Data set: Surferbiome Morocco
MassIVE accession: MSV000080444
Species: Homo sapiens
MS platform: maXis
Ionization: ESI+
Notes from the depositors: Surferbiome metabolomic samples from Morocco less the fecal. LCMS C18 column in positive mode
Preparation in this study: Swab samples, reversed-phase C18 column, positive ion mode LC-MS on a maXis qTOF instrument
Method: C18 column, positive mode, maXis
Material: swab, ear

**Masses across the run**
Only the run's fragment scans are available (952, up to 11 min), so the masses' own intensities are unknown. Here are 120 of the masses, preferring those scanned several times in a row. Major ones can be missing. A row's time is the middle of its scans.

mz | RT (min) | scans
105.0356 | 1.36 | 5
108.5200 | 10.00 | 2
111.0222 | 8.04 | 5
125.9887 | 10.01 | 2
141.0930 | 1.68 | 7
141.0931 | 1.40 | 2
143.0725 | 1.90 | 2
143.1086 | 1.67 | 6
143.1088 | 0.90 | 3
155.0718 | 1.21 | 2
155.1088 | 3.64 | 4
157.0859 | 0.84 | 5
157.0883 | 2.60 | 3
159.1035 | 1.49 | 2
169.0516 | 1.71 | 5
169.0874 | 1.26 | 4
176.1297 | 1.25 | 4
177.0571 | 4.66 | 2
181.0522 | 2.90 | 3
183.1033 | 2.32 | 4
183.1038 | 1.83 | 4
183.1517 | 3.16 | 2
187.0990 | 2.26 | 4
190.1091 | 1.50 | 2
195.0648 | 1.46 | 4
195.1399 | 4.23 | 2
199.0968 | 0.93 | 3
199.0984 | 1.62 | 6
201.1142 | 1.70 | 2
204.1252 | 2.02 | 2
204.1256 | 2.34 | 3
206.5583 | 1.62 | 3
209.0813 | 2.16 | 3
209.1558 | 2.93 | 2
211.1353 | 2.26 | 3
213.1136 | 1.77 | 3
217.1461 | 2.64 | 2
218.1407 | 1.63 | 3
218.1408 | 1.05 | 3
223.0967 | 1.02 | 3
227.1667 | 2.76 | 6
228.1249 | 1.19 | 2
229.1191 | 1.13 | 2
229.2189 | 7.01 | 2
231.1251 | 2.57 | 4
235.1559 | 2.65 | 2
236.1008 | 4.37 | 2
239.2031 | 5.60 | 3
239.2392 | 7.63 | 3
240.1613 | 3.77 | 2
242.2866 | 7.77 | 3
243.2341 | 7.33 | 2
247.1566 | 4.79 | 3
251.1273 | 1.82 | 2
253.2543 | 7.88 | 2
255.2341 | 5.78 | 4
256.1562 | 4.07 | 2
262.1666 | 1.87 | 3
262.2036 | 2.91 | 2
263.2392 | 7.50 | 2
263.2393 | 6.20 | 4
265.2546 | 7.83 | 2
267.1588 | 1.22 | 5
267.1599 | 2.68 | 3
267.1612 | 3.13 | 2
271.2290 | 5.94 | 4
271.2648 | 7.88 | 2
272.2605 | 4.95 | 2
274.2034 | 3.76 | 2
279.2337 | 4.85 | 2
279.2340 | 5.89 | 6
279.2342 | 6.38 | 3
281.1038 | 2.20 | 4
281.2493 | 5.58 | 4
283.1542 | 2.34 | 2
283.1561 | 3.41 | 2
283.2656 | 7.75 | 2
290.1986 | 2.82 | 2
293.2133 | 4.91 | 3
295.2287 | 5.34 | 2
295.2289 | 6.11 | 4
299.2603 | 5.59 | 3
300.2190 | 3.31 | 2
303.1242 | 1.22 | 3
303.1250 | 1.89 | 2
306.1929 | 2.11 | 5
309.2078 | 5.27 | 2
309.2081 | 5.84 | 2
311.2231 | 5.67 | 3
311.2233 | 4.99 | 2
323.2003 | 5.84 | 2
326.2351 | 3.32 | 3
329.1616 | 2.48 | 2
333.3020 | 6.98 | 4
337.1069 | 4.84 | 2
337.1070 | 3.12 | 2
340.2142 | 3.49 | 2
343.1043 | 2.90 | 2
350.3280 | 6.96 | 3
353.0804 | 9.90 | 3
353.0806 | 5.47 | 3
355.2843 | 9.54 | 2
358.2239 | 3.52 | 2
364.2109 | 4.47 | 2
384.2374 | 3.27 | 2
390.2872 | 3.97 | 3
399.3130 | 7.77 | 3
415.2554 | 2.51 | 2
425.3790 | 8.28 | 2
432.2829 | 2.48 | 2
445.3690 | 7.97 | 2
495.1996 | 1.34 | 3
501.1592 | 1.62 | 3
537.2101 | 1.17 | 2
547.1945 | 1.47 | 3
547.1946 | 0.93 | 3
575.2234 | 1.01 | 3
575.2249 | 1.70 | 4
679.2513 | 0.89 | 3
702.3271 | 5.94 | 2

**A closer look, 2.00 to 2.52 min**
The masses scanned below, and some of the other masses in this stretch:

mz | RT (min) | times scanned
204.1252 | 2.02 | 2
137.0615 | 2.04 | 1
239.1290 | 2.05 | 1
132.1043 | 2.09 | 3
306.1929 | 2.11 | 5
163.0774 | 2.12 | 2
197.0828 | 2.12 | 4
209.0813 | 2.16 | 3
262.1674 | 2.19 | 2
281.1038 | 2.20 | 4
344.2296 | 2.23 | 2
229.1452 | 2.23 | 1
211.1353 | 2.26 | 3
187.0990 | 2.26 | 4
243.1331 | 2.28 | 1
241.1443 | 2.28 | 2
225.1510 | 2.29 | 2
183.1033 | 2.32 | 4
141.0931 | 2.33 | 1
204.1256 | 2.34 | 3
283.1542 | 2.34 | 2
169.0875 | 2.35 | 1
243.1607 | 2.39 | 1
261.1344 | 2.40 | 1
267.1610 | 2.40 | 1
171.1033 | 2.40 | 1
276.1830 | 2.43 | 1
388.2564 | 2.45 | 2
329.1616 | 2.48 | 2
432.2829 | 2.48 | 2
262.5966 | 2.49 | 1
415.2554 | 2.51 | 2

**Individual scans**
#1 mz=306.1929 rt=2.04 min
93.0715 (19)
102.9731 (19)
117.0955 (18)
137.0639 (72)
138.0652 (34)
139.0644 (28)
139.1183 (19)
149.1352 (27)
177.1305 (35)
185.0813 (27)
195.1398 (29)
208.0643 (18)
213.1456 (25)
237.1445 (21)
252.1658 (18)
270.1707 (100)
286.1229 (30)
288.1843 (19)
Precursor loses H2O to 288.1843, 2 H2O to 270.1707. By mass alone: 149.1352 C11H17+, 93.0715 C7H9+.

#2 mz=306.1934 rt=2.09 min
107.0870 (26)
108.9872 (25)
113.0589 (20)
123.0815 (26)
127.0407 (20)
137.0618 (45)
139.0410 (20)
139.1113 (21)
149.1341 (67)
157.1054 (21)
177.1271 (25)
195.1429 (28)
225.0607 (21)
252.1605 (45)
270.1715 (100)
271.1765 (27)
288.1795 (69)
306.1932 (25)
Ion formula probably C14H28NO6+. The call may need more than this one scan. Confidence 0.55.
Peak formulas, by exact mass:
m/z 107.0870 C8H11+
m/z 123.0815 C8H11O+
m/z 127.0407 C6H7O3+
m/z 137.0618 C8H9O2+
m/z 139.0410 C7H7O3+
m/z 139.1113 C9H15O+
m/z 149.1341 C11H17+
m/z 177.1271 C12H17O+
m/z 252.1605 C14H22NO3+ (3 H2O lost)
m/z 270.1715 C14H24NO4+ (2 H2O lost)
m/z 306.1932 C14H28NO6+ (precursor)

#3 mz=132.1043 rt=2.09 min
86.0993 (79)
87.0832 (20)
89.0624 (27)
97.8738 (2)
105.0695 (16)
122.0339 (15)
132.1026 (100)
Ion formula probably C6H14NO2+. This scan alone may not settle the call.

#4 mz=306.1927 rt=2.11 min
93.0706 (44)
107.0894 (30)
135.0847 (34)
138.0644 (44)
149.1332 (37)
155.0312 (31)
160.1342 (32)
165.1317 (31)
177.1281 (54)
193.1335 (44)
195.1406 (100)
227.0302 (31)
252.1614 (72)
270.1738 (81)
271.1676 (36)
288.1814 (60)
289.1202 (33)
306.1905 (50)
Formula candidates: C14H28NO6+, score 0.78. Top candidate: [M+H]+ of C14H27NO6. If C14H28NO6+: fragment formulas: 288.1814 C14H26NO5+, 270.1738 C14H24NO4+, 252.1614 C14H22NO3+, 195.1406 C12H19O2+, 177.1281 C12H17O+, 160.1342 C8H18NO2+, 149.1332 C11H17+, 93.0706 C7H9+. Precursor loses H2O to 288.1814, 2 H2O to 270.1738, 3 H2O to 252.1614, C6H10O4 to 160.1342.

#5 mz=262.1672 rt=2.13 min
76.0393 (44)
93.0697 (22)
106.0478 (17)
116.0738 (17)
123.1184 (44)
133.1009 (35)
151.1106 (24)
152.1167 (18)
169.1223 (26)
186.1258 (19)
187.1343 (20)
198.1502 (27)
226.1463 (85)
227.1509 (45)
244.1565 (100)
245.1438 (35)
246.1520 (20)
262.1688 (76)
Ion formula probably C12H24NO5+. Confidence 0.75.
Peak formulas, by exact mass:
m/z 76.0393 C2H6NO2+
m/z 93.0697 C7H9+
m/z 123.1184 C9H15+
m/z 133.1009 C10H13+
m/z 169.1223 C10H17O2+ (C2H7NO3 lost)
m/z 187.1343 C10H19O3+ (C2H5NO2 lost)
m/z 198.1502 C11H20NO2+ (CH2O2 + H2O lost)
m/z 226.1463 C12H20NO3+ (2 H2O lost)
m/z 244.1565 C12H22NO4+ (H2O lost)
m/z 262.1688 C12H24NO5+ (precursor)

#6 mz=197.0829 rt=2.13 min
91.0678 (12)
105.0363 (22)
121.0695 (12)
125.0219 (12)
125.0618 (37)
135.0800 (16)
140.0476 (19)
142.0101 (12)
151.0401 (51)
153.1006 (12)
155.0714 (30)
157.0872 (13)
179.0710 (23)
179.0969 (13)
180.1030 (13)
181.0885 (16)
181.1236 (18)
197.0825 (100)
The ion is C10H13O4+.

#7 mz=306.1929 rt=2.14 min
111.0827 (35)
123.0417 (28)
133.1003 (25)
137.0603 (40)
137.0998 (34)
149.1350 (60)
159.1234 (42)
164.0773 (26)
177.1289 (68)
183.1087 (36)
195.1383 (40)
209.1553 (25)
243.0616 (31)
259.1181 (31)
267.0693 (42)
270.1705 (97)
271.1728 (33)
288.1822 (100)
Formula candidates: C14H28NO6+, score 0.86. Top candidate: [M+H]+ of C14H27NO6. If C14H28NO6+: peaks explained: 288.1822 C14H26NO5+, 270.1705 C14H24NO4+, 209.1553 C13H21O2+, 195.1383 C12H19O2+, 177.1289 C12H17O+, 149.1350 C11H17+, 137.0603 C8H9O2+, 111.0827 C7H11O+. Precursor loses H2O to 288.1822, 2 H2O to 270.1705.

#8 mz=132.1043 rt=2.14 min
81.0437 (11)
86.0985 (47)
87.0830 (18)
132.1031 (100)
Ion C6H14NO2+, likely [M+H]+ of C6H13NO2; structure open. This scan alone may not settle the call. Confidence 0.78.
Peak formulas, by exact mass:
m/z 86.0985 C5H12N+ (CH2O2 lost)
m/z 132.1031 C6H14NO2+ (precursor)

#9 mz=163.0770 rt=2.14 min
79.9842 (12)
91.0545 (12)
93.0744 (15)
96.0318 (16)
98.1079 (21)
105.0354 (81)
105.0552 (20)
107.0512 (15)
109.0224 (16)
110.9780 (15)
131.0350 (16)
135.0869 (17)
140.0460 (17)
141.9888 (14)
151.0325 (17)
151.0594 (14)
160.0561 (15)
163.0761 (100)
Ion formula probably C10H11O2+. Much of the strong signal is not assigned to this ion.

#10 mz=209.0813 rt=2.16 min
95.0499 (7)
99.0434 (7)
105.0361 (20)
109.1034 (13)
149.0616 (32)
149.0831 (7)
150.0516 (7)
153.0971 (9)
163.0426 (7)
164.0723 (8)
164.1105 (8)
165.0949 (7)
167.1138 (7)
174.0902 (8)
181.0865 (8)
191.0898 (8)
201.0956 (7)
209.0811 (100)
Ion formula probably C9H14NaO4+. Another ion of the same compound would help confirm this.

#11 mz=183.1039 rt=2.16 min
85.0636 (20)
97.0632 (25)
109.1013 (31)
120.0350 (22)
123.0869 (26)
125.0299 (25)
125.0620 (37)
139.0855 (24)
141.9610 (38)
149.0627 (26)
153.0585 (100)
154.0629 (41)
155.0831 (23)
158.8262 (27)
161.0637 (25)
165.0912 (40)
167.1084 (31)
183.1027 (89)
Ion formula probably C10H15O3+. Much of the strong signal is not assigned to this ion.

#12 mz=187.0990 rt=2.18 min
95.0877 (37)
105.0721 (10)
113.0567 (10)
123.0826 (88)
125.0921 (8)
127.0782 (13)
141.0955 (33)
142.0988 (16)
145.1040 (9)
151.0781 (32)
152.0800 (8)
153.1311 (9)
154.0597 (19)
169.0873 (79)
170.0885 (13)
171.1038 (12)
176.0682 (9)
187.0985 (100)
Ion C9H15O4+, likely [M+H]+ of C9H14O4; structure open. Confidence 0.80.
Peak formulas, by exact mass:
m/z 95.0877 C7H11+ (C2H4O4 lost)
m/z 105.0721 C8H9+
m/z 123.0826 C8H11O+ (CH2O2 + H2O lost)
m/z 127.0782 C7H11O2+ (C2H4O2 lost)
m/z 151.0781 C9H11O2+ (2 H2O lost)
m/z 169.0873 C9H13O3+ (H2O lost)
m/z 187.0985 C9H15O4+ (precursor)

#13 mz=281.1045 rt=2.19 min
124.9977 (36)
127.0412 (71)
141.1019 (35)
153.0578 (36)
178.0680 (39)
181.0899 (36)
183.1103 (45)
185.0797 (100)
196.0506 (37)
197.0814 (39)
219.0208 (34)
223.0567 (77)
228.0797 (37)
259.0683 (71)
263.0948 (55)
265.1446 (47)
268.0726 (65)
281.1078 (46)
Ion formula probably C14H17O6+. May be an in-source fragment. Much of the strong signal is not assigned to this ion.

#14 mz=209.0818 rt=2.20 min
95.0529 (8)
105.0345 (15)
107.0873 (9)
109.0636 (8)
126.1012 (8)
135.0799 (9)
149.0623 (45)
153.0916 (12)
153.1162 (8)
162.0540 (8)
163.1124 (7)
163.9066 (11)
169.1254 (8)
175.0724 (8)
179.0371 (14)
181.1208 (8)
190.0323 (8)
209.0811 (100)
Ion formula probably C11H13O4+.

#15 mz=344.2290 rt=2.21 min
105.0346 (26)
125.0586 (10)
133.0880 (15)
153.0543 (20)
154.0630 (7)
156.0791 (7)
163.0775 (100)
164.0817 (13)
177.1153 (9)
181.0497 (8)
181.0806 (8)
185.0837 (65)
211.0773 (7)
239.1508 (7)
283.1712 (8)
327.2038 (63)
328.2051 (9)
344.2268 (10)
[M+NH4]+ of C14H30O8, probably heptaethylene glycol, OCCOCCOCCOCCOCCOCCOCCO. Confidence 0.86. Class: Organooxygen compounds. This scan alone may not settle the call.
Peak formulas, by exact mass:
m/z 105.0346 C7H5O+
m/z 133.0880 C6H13O3+ (*CCOCCOCCO)
m/z 153.0543 C8H9O3+
m/z 163.0775 C10H11O2+
m/z 177.1153 C8H17O4+ (*CCOCCOCCOCCO)
m/z 185.0837 C9H13O4+
m/z 239.1508 C10H23O6+ (*OCCOCCOCCOCCOCCO)
m/z 327.2038 C14H31O8+ (NH3 lost)
m/z 344.2268 C14H34NO8+ (precursor)
Candidates for C14H30O8 [M+NH4]+, with the chance of each:
heptaethylene glycol, OCCOCCOCCOCCOCCOCCOCCO: 86%
none of these: 14%

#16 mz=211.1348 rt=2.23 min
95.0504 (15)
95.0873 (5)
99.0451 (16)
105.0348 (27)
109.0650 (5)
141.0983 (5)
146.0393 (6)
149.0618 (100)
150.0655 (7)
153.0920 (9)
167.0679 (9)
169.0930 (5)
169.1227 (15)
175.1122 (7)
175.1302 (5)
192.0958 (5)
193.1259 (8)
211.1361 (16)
Ion C12H19O3+, likely [M+H]+ of C12H18O3; structure open. Confidence 0.80.
Peak formulas, by exact mass:
m/z 95.0504 C6H7O+
m/z 95.0873 C7H11+
m/z 99.0451 C5H7O2+
m/z 105.0348 C7H5O+
m/z 109.0650 C7H9O+
m/z 149.0618 C9H9O2+
m/z 153.0920 C9H13O2+ (C3H6O lost)
m/z 169.1227 C10H17O2+ (C2H2O lost)
m/z 175.1122 C12H15O+ (2 H2O lost)
m/z 193.1259 C12H17O2+ (H2O lost)
m/z 211.1361 C12H19O3+ (precursor)
Candidates for C12H18O3 [M+H]+, with the chance of each:
CC(=O)C=CC1C2(C)CC(O)CC1(C)O2: 10%
none of these: 90%

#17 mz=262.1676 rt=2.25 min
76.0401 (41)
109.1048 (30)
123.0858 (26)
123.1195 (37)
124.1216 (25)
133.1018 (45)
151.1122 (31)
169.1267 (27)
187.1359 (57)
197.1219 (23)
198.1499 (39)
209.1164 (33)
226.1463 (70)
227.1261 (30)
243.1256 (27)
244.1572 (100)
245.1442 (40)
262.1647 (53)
Ion formula probably C12H24NO5+.

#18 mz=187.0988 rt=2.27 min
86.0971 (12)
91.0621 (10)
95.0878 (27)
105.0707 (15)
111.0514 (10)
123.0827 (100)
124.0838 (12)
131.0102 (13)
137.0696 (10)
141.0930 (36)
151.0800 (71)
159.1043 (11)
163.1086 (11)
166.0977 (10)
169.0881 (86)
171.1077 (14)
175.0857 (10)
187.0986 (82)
Precursor loses H2O to 169.0881, CO to 159.1043, CH2O2 to 141.0930, CH2O2 + H2O to 123.0827. By mass alone: 95.0878 C7H11+, 86.0971 C5H12N+.

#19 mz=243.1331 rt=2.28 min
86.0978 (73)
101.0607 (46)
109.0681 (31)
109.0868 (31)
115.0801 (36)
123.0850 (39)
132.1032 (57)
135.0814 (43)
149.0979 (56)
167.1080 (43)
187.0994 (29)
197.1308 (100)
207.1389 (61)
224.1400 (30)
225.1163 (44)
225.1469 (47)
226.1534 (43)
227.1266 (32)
By mass alone: 86.0978 C5H12N+.

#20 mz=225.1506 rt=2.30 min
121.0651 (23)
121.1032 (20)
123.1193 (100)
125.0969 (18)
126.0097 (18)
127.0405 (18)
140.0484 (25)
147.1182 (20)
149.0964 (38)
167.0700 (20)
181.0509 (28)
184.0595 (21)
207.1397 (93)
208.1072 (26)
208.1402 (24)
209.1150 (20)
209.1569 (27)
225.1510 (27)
The ion is C13H21O3+. Confidence 0.95.
Peak formulas, by exact mass:
m/z 121.0651 C8H9O+
m/z 121.1032 C9H13+
m/z 123.1193 C9H15+
m/z 125.0969 C8H13O+
m/z 127.0405 C6H7O3+ (C7H14 lost)
m/z 147.1182 C11H15+ (C2H6O3 lost)
m/z 149.0964 C10H13O+ (C3H8O2 lost)
m/z 167.0700 C9H11O3+ (C4H10 lost)
m/z 207.1397 C13H19O2+ (H2O lost)
m/z 225.1510 C13H21O3+ (precursor)

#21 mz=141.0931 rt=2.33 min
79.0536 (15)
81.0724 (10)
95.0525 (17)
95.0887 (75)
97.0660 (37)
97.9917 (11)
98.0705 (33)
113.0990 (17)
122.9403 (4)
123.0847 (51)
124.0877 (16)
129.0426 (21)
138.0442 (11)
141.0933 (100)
The ion is C8H13O2+. This scan alone may not settle the call.

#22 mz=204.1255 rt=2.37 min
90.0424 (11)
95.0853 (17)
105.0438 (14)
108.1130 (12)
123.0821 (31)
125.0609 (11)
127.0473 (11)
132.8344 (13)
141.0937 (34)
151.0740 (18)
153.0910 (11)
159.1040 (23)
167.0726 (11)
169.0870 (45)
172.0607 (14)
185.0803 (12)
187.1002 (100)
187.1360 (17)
Comes out with scan 12, and the two masses fit one molecule, C9H14O4, as [M+H]+ there and [M+NH4]+ here. That would make the ion C9H18NO4+.

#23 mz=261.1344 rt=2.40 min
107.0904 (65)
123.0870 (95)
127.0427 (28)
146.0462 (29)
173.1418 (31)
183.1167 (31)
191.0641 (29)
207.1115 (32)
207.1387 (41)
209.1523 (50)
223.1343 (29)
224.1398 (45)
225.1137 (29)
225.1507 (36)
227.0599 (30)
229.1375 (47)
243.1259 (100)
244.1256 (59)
Precursor loses H2O to 243.1259, 2 H2O to 225.1137.

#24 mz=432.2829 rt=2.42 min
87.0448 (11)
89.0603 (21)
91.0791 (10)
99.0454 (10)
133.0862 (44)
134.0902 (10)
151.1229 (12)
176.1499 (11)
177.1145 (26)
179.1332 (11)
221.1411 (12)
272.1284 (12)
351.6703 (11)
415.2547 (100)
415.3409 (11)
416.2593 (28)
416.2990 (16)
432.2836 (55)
[M+NH4]+ of C18H38O10, probably Nonaethylene glycol, OCCOCCOCCOCCOCCOCCOCCOCCOCCO. Confidence 0.77. Class: Organooxygen compounds. This scan alone may not settle the call.
Peak formulas, by exact mass:
m/z 87.0448 C4H7O2+
m/z 89.0603 C4H9O2+ (*CCOCCO)
m/z 99.0454 C5H7O2+
m/z 133.0862 C6H13O3+ (*CCOCCOCCO)
m/z 177.1145 C8H17O4+ (*CCOCCOCCOCCO)
m/z 221.1411 C10H21O5+ (*CCOCCOCCOCCOCCO)
m/z 415.2547 C18H39O10+ (NH3 lost)
m/z 432.2836 C18H42NO10+ (precursor)
Candidates for C18H38O10 [M+NH4]+, with the chance of each:
Nonaethylene glycol, OCCOCCOCCOCCOCCOCCOCCOCCOCCO: 77%
none of these: 23%

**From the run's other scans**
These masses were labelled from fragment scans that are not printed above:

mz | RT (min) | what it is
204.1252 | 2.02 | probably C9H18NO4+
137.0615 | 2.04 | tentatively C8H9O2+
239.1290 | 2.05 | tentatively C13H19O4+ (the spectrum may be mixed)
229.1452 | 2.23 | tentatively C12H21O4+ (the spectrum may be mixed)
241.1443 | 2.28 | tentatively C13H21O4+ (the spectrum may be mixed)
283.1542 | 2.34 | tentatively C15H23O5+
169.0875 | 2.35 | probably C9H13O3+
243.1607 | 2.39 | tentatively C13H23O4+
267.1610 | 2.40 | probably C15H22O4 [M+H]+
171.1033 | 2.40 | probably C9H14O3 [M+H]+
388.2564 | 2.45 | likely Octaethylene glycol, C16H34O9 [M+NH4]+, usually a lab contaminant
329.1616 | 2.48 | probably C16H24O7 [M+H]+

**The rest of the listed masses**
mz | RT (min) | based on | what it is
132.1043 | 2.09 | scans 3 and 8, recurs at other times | probably C6H13NO2 [M+H]+ (perhaps background, or a peak's tail)
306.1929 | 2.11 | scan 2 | tentatively C14H28NO6+
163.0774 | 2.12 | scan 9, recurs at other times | tentatively C10H11O2+ (the spectrum may be mixed) (perhaps background, or a peak's tail)
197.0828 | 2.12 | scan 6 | probably C10H13O4+
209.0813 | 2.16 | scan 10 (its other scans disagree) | tentatively C9H14NaO4+
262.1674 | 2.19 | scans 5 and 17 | tentatively C12H24NO5+
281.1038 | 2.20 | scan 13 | tentatively C14H17O6+ (the spectrum may be mixed)
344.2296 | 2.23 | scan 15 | likely heptaethylene glycol, C14H30O8 [M+NH4]+, usually a lab contaminant
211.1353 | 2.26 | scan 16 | probably C12H18O3 [M+H]+
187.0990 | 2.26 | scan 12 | probably C9H14O4 [M+H]+
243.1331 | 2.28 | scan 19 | not assigned
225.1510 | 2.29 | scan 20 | C13H21O3+
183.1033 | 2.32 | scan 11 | tentatively C10H15O3+ (the spectrum may be mixed)
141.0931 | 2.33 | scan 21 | probably C8H13O2+
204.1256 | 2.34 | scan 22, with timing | probably [M+NH4]+ of the molecule that gives 187.0990 (C9H14O4)
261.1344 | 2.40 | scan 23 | not assigned
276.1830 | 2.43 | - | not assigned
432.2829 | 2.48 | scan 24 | likely Nonaethylene glycol, C18H38O10 [M+NH4]+, usually a lab contaminant
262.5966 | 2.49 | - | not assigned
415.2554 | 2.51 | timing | probably [M+H]+ of the molecule that gives 432.2829 (likely Nonaethylene glycol), usually a lab contaminant

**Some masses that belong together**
- At 2.26 min, 2 masses probably come from one molecule, C9H14O4: 187.0990 [M+H]+ and 204.1256 [M+NH4]+.
- At 2.48 min, 2 masses probably come from one molecule, likely Nonaethylene glycol (C18H38O10), usually a lab contaminant: 432.2829 [M+NH4]+ and 415.2554 [M+H]+.